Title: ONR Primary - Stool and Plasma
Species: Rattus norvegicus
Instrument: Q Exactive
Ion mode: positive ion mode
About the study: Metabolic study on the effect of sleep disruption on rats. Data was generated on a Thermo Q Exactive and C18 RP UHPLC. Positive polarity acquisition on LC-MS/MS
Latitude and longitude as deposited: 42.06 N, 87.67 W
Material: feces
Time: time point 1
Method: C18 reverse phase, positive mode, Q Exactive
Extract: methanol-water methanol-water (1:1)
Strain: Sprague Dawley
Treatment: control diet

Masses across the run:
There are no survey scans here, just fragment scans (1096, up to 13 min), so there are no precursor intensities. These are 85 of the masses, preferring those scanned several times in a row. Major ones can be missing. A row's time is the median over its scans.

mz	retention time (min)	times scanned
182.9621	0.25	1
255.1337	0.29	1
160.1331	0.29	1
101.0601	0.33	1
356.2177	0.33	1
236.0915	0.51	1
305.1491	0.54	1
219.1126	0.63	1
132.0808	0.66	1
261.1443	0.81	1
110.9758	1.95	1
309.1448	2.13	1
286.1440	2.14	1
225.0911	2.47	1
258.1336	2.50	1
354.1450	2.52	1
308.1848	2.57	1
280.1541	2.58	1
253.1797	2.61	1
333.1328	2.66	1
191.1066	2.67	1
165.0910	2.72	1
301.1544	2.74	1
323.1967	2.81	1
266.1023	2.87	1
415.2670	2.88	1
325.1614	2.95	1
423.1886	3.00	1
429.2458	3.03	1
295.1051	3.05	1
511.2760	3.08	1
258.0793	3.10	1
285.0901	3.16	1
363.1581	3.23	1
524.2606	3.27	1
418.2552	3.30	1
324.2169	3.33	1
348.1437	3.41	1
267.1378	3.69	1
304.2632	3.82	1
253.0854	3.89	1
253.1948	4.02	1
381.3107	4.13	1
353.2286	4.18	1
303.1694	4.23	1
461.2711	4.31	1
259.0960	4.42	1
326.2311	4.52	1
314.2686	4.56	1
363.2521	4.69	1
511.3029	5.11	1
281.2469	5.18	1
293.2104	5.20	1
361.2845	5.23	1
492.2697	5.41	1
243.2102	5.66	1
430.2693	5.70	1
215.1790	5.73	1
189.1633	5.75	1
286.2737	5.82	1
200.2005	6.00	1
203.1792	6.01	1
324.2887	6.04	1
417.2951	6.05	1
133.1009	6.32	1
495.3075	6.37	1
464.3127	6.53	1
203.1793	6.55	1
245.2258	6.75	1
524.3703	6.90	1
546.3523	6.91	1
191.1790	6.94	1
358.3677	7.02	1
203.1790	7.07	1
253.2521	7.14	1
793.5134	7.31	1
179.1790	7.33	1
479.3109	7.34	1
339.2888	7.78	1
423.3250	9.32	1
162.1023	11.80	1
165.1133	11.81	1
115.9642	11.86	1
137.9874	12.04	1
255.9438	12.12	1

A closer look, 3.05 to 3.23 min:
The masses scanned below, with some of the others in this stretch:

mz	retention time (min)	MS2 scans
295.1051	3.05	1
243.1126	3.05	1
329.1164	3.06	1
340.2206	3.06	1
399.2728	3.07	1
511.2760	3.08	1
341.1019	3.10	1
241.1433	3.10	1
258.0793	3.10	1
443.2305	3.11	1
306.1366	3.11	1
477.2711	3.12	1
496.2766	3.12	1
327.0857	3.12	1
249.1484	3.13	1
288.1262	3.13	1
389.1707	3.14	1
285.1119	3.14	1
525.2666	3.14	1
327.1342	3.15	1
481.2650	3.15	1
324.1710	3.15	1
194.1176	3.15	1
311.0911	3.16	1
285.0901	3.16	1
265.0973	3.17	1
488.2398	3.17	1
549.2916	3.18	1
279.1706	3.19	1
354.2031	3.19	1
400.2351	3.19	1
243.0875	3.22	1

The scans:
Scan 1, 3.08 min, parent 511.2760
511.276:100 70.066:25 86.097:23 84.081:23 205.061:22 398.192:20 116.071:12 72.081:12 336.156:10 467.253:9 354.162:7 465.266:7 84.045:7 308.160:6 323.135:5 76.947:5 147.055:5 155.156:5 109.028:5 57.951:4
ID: Best ion formula, uncertain: C24H39N4O8+. Another ion of the same compound would help confirm this. (p = 0.58).
Peak formulas, by exact mass: 70.066 C4H8N+; 72.081 C4H10N+; 84.045 C4H6NO+; 84.081 C5H10N+; 86.097 C5H12N+; 109.028 C6H5O2+; 116.071 C5H10NO2+; 147.055 C8H7N2O+; 205.061 C10H9N2O3+; 323.135 C14H19N4O5+; 336.156 C16H22N3O5+; 398.192 C18H28N3O7+; 511.276 C24H39N4O8+ (precursor)

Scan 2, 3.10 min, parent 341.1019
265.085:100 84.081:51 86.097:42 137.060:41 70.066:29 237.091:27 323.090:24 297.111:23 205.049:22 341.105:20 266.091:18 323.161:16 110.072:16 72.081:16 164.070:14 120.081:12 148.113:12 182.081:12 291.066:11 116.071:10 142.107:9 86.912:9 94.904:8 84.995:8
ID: Fragments with one fitting formula: 148.113 C10H14N+, 120.081 C8H10N+, 116.071 C5H10NO2+, 110.072 C5H8N3+, 86.097 C5H12N+, 84.081 C5H10N+, 72.081 C4H10N+, 70.066 C4H8N+. Possible markers: 110.072 (histidine immonium), 86.097 (leucine or isoleucine immonium), 84.081 (lysine or pipecolate immonium). Tentative formulas, best first: C12H17N6O4S+ 0.14. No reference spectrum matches.

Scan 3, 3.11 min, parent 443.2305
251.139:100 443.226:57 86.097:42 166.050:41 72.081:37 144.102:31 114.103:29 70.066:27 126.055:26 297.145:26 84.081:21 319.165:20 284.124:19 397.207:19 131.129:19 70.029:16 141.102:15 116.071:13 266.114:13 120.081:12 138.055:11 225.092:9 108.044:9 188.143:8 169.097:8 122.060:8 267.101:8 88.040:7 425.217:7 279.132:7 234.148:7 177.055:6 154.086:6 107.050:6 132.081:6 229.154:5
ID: Fragments with one fitting formula: 169.097 C8H13N2O2+, 154.086 C8H12NO2+, 144.102 C7H14NO2+, 141.102 C7H13N2O+, 138.055 C7H8NO2+, 132.081 C9H10N+, 131.129 C5H15N4+, 126.055 C6H8NO2+, 122.060 C7H8NO+, 120.081 C8H10N+, 116.071 C5H10NO2+, 114.103 C5H12N3+, 108.044 C6H6NO+, 107.050 C7H7O+, 88.040 C3H6NO2+, 86.097 C5H12N+, 84.081 C5H10N+, 72.081 C4H10N+, 70.066 C4H8N+, 70.029 C3H4NO+. Possible markers: 86.097 (leucine or isoleucine immonium), 84.081 (lysine or pipecolate immonium), 70.066 (proline immonium). Tentative formulas, best first: C20H35N4O5S+ 0.10. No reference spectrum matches.

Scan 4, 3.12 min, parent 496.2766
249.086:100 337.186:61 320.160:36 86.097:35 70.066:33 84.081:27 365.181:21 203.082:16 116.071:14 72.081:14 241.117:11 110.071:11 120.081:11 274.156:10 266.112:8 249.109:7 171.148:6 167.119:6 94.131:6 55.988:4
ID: Fragments with one fitting formula: 120.081 C8H10N+, 116.071 C5H10NO2+, 110.071 C5H8N3+, 86.097 C5H12N+, 84.081 C5H10N+, 72.081 C4H10N+, 70.066 C4H8N+. Possible markers: 86.097 (leucine or isoleucine immonium), 84.081 (lysine or pipecolate immonium), 70.066 (proline immonium). Formula: undetermined. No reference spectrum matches.

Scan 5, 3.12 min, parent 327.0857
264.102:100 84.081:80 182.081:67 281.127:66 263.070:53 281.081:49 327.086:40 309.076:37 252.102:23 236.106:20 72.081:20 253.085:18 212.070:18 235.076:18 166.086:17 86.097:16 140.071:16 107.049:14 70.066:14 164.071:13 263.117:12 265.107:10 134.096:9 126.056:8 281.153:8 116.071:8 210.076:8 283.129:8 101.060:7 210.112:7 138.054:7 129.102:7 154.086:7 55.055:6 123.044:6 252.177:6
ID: Likely metal adduct ion. (p = 0.52)

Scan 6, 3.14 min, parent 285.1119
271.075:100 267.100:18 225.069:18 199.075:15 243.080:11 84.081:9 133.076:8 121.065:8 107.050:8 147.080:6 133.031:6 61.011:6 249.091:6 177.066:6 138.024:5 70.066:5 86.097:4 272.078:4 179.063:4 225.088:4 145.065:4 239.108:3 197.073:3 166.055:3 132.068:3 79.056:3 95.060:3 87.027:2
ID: Ion formula C17H17O4+; adduct and structure open. A better scan would help confirm this. Some main peaks are unassigned, so the spectrum may be mixed.

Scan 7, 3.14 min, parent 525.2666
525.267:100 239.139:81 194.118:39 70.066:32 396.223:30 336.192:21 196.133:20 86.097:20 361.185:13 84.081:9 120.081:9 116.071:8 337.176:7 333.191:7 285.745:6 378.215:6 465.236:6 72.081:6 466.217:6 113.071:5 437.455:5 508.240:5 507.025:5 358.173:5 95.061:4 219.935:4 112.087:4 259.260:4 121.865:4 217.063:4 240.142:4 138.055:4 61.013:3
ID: Fragments with one fitting formula: 120.081 C8H10N+, 116.071 C5H10NO2+, 113.071 C5H9N2O+, 112.087 C5H10N3+, 95.061 C5H7N2+, 86.097 C5H12N+, 84.081 C5H10N+, 72.081 C4H10N+, 70.066 C4H8N+. Possible markers: 86.097 (leucine or isoleucine immonium), 70.066 (proline immonium). Tentative formulas, best first: C23H37N6O8+ 0.17. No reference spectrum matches.

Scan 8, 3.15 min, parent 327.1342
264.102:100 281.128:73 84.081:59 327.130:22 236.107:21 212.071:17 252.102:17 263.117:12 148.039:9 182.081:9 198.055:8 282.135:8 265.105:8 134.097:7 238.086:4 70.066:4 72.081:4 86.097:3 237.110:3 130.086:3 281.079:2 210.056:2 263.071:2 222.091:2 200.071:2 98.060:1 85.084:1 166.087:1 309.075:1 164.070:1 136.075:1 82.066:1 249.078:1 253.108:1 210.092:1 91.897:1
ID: C18H19N2O4+; most likely C18H18N2O4 as [M+H]+. No structure assigned. (p = 0.83).
Structure candidates for C18H18N2O4 [M+H]+, most likely first: 18% NC(CCCCN1C(=O)c2cccc3cccc(c23)C1=O)C(=O)O (in silico); 82% none of these
Peak formulas, by exact mass: 84.081 C5H10N+; 134.097 C9H12N+; 148.039 C8H6NO2+; 182.081 C9H12NO3+; 198.055 C12H8NO2+; 212.071 C13H10NO2+; 236.107 C16H14NO+; 238.086 C15H12NO2+; 252.102 C16H14NO2+; 264.102 C17H14NO2+; 281.128 C17H17N2O2+

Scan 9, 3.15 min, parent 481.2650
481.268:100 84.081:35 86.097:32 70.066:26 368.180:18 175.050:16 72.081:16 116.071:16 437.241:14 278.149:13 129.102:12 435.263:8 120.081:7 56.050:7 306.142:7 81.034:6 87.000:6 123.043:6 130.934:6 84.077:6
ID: Fragments with one fitting formula: 129.102 C6H13N2O+, 120.081 C8H10N+, 116.071 C5H10NO2+, 86.097 C5H12N+, 84.081 C5H10N+, 72.081 C4H10N+, 56.050 C3H6N+. Possible markers: 120.081 (phenylalanine immonium), 86.097 (leucine or isoleucine immonium), 84.081 (lysine or pipecolate immonium). Formula: undetermined. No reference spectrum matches.

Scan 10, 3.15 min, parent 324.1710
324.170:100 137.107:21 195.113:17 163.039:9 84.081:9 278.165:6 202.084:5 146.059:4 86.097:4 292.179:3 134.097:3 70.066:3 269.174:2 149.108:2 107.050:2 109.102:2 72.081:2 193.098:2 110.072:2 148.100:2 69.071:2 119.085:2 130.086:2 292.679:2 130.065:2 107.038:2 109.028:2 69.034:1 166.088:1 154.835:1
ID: C19H22N3O2+; most likely C19H21N3O2 as [M+H]+. No structure assigned. A better scan would help confirm this. (p = 0.73).
Peak formulas, by exact mass: 69.034 C4H5O+; 69.071 C5H9+; 70.066 C4H8N+; 72.081 C4H10N+; 84.081 C5H10N+; 86.097 C5H12N+; 107.050 C7H7O+; 109.028 C6H5O2+; 109.102 C8H13+; 110.072 C5H8N3+; 119.085 C9H11+; 130.065 C9H8N+; 130.086 C6H12NO2+; 134.097 C9H12N+; 137.107 C8H13N2+; 146.059 C9H8NO+; 149.108 C9H13N2+; 163.039 C7H5N3O2+•; 193.098 C10H13N2O2+; 195.113 C10H15N2O2+; 278.165 C18H20N3+; 324.170 C19H22N3O2+ (precursor)

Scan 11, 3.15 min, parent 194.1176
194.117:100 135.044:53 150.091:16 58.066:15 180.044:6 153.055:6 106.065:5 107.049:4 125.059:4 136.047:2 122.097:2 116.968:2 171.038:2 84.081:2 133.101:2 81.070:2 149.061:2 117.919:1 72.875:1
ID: [M]+ of C11H16NO2; best candidate, uncertain: (4-carboxyphenyl)methyl-trimethylazanium, C[N+](C)(C)Cc1ccc(C(=O)O)cc1. (p = 0.53).
Structure candidates for C11H16NO2 [M]+, most likely first: 53% (4-carboxyphenyl)methyl-trimethylazanium, C[N+](C)(C)Cc1ccc(C(=O)O)cc1; 6% (3-carboxyphenyl)methyl-trimethylazanium, C[N+](C)(C)Cc1cccc(C(=O)O)c1; 41% none of these
Peak formulas, by exact mass: 58.066 C3H8N+; 106.065 C7H8N+; 107.049 C7H7O+; 125.059 C7H9O2+; 135.044 C8H7O2+; 150.091 C9H12NO+; 194.117 C11H16NO2+ (precursor)

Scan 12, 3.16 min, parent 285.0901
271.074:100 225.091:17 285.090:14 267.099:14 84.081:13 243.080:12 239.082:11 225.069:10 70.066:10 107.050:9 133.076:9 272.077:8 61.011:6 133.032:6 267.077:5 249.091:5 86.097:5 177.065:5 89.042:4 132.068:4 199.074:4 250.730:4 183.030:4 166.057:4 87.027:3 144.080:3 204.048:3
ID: Formula only (level 4): C12H16N2O4S, [M+H]+.
Peak formulas, by exact mass: 61.011 C2H5S+; 70.066 C4H8N+; 84.081 C5H10N+; 86.097 C5H12N+; 89.042 C4H9S+; 107.050 C7H7O+; 133.032 C5H9O2S+; 133.076 C8H9N2+; 225.069 C10H13N2O2S+; 243.080 C10H15N2O3S+; 271.074 C11H15N2O4S+; 285.090 C12H17N2O4S+ (precursor)

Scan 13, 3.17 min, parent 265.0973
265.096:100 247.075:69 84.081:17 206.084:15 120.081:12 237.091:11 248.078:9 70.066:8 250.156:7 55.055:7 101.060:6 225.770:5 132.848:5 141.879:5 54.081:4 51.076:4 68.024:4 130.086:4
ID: Fragments with one fitting formula: 130.086 C6H12NO2+, 101.060 C5H9O2+, 84.081 C5H10N+, 70.066 C4H8N+, 68.024 C2H2N3+. Possible markers: 84.081 (lysine or pipecolate immonium). Formula: undetermined. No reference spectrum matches.

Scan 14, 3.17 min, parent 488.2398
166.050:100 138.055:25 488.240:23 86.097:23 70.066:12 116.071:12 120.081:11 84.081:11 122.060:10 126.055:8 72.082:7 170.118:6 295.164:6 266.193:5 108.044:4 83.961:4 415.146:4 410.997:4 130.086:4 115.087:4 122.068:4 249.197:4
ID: Fragments with one fitting formula: 170.118 C9H16NO2+, 138.055 C7H8NO2+, 126.055 C6H8NO2+, 122.060 C7H8NO+, 120.081 C8H10N+, 116.071 C5H10NO2+, 86.097 C5H12N+, 84.081 C5H10N+, 70.066 C4H8N+. Possible markers: 86.097 (leucine or isoleucine immonium). Formula: undetermined. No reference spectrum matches.

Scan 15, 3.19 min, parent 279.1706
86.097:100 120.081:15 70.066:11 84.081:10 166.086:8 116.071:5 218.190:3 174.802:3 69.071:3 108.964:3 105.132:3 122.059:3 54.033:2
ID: Tentatively H-Leu-Phe-OH, CC(C)CC(N)C(=O)NC(Cc1ccccc1)C(=O)O or a related isomer (C15H22N2O3, [M+H]+). (p = 0.51). Likely class: Carboxylic acids and derivatives.
Peak formulas, by exact mass: 70.066 C4H8N+; 84.081 C5H10N+; 86.097 C5H12N+; 116.071 C5H10NO2+; 120.081 C8H10N+; 166.086 C9H12NO2+

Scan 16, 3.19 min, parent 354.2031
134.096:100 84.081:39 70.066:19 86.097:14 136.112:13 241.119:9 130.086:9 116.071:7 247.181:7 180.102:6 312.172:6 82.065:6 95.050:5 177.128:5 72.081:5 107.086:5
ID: Fragments with one fitting formula: 136.112 C9H14N+, 134.096 C9H12N+, 130.086 C6H12NO2+, 116.071 C5H10NO2+, 95.050 C6H7O+, 86.097 C5H12N+, 84.081 C5H10N+, 82.065 C5H8N+. Possible markers: 84.081 (lysine or pipecolate immonium). Formula: undetermined. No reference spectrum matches.

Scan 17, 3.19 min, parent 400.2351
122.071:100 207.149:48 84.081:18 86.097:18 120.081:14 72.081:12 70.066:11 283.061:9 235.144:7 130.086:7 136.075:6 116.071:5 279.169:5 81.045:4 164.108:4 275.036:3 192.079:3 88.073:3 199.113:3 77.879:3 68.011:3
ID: Fragments with one fitting formula: 130.086 C6H12NO2+, 122.071 C6H8N3+, 120.081 C8H10N+, 116.071 C5H10NO2+, 86.097 C5H12N+, 84.081 C5H10N+, 72.081 C4H10N+, 70.066 C4H8N+. Possible markers: 86.097 (leucine or isoleucine immonium), 84.081 (lysine or pipecolate immonium). Formula: undetermined. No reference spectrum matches.

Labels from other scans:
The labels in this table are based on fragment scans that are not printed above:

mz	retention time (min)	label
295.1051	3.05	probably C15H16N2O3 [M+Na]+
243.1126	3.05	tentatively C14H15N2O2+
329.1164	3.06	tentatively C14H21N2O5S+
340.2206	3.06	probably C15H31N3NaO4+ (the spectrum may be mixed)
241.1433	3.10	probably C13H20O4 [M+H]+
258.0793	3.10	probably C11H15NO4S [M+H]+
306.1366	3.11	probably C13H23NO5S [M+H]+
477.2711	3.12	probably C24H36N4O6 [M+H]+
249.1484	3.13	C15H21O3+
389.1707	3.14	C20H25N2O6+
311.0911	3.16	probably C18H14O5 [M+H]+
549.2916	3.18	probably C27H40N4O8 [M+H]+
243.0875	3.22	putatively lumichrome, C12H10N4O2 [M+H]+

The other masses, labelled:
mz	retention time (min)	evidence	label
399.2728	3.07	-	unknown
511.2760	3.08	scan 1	tentatively C24H39N4O8+
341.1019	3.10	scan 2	unknown
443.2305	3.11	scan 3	unknown
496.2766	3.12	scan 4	unknown
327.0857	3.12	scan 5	probably a metal adduct ion
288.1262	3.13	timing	probably [M+H-H2O]+ of the molecule that gives 306.1366 (C13H23NO5S)
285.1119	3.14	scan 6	probably C17H17O4+ (the spectrum may be mixed)
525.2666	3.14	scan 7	unknown
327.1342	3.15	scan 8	probably C18H18N2O4 [M+H]+
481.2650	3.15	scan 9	unknown
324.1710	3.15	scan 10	probably C19H21N3O2 [M+H]+
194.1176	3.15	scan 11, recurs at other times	tentatively (4-carboxyphenyl)methyl-trimethylazanium, C11H16NO2 [M]+, usually a lab contaminant (perhaps background, or a peak's tail)
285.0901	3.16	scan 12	probably C12H16N2O4S [M+H]+
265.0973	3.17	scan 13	unknown
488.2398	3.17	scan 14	unknown
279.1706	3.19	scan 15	tentatively H-Leu-Phe-OH or an isomer, C15H22N2O3 [M+H]+
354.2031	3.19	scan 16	unknown
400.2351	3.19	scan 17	unknown

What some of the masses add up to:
- At 3.11 min, 2 masses probably come from one molecule, C13H23NO5S: 306.1366 [M+H]+ and 288.1262 [M+H-H2O]+.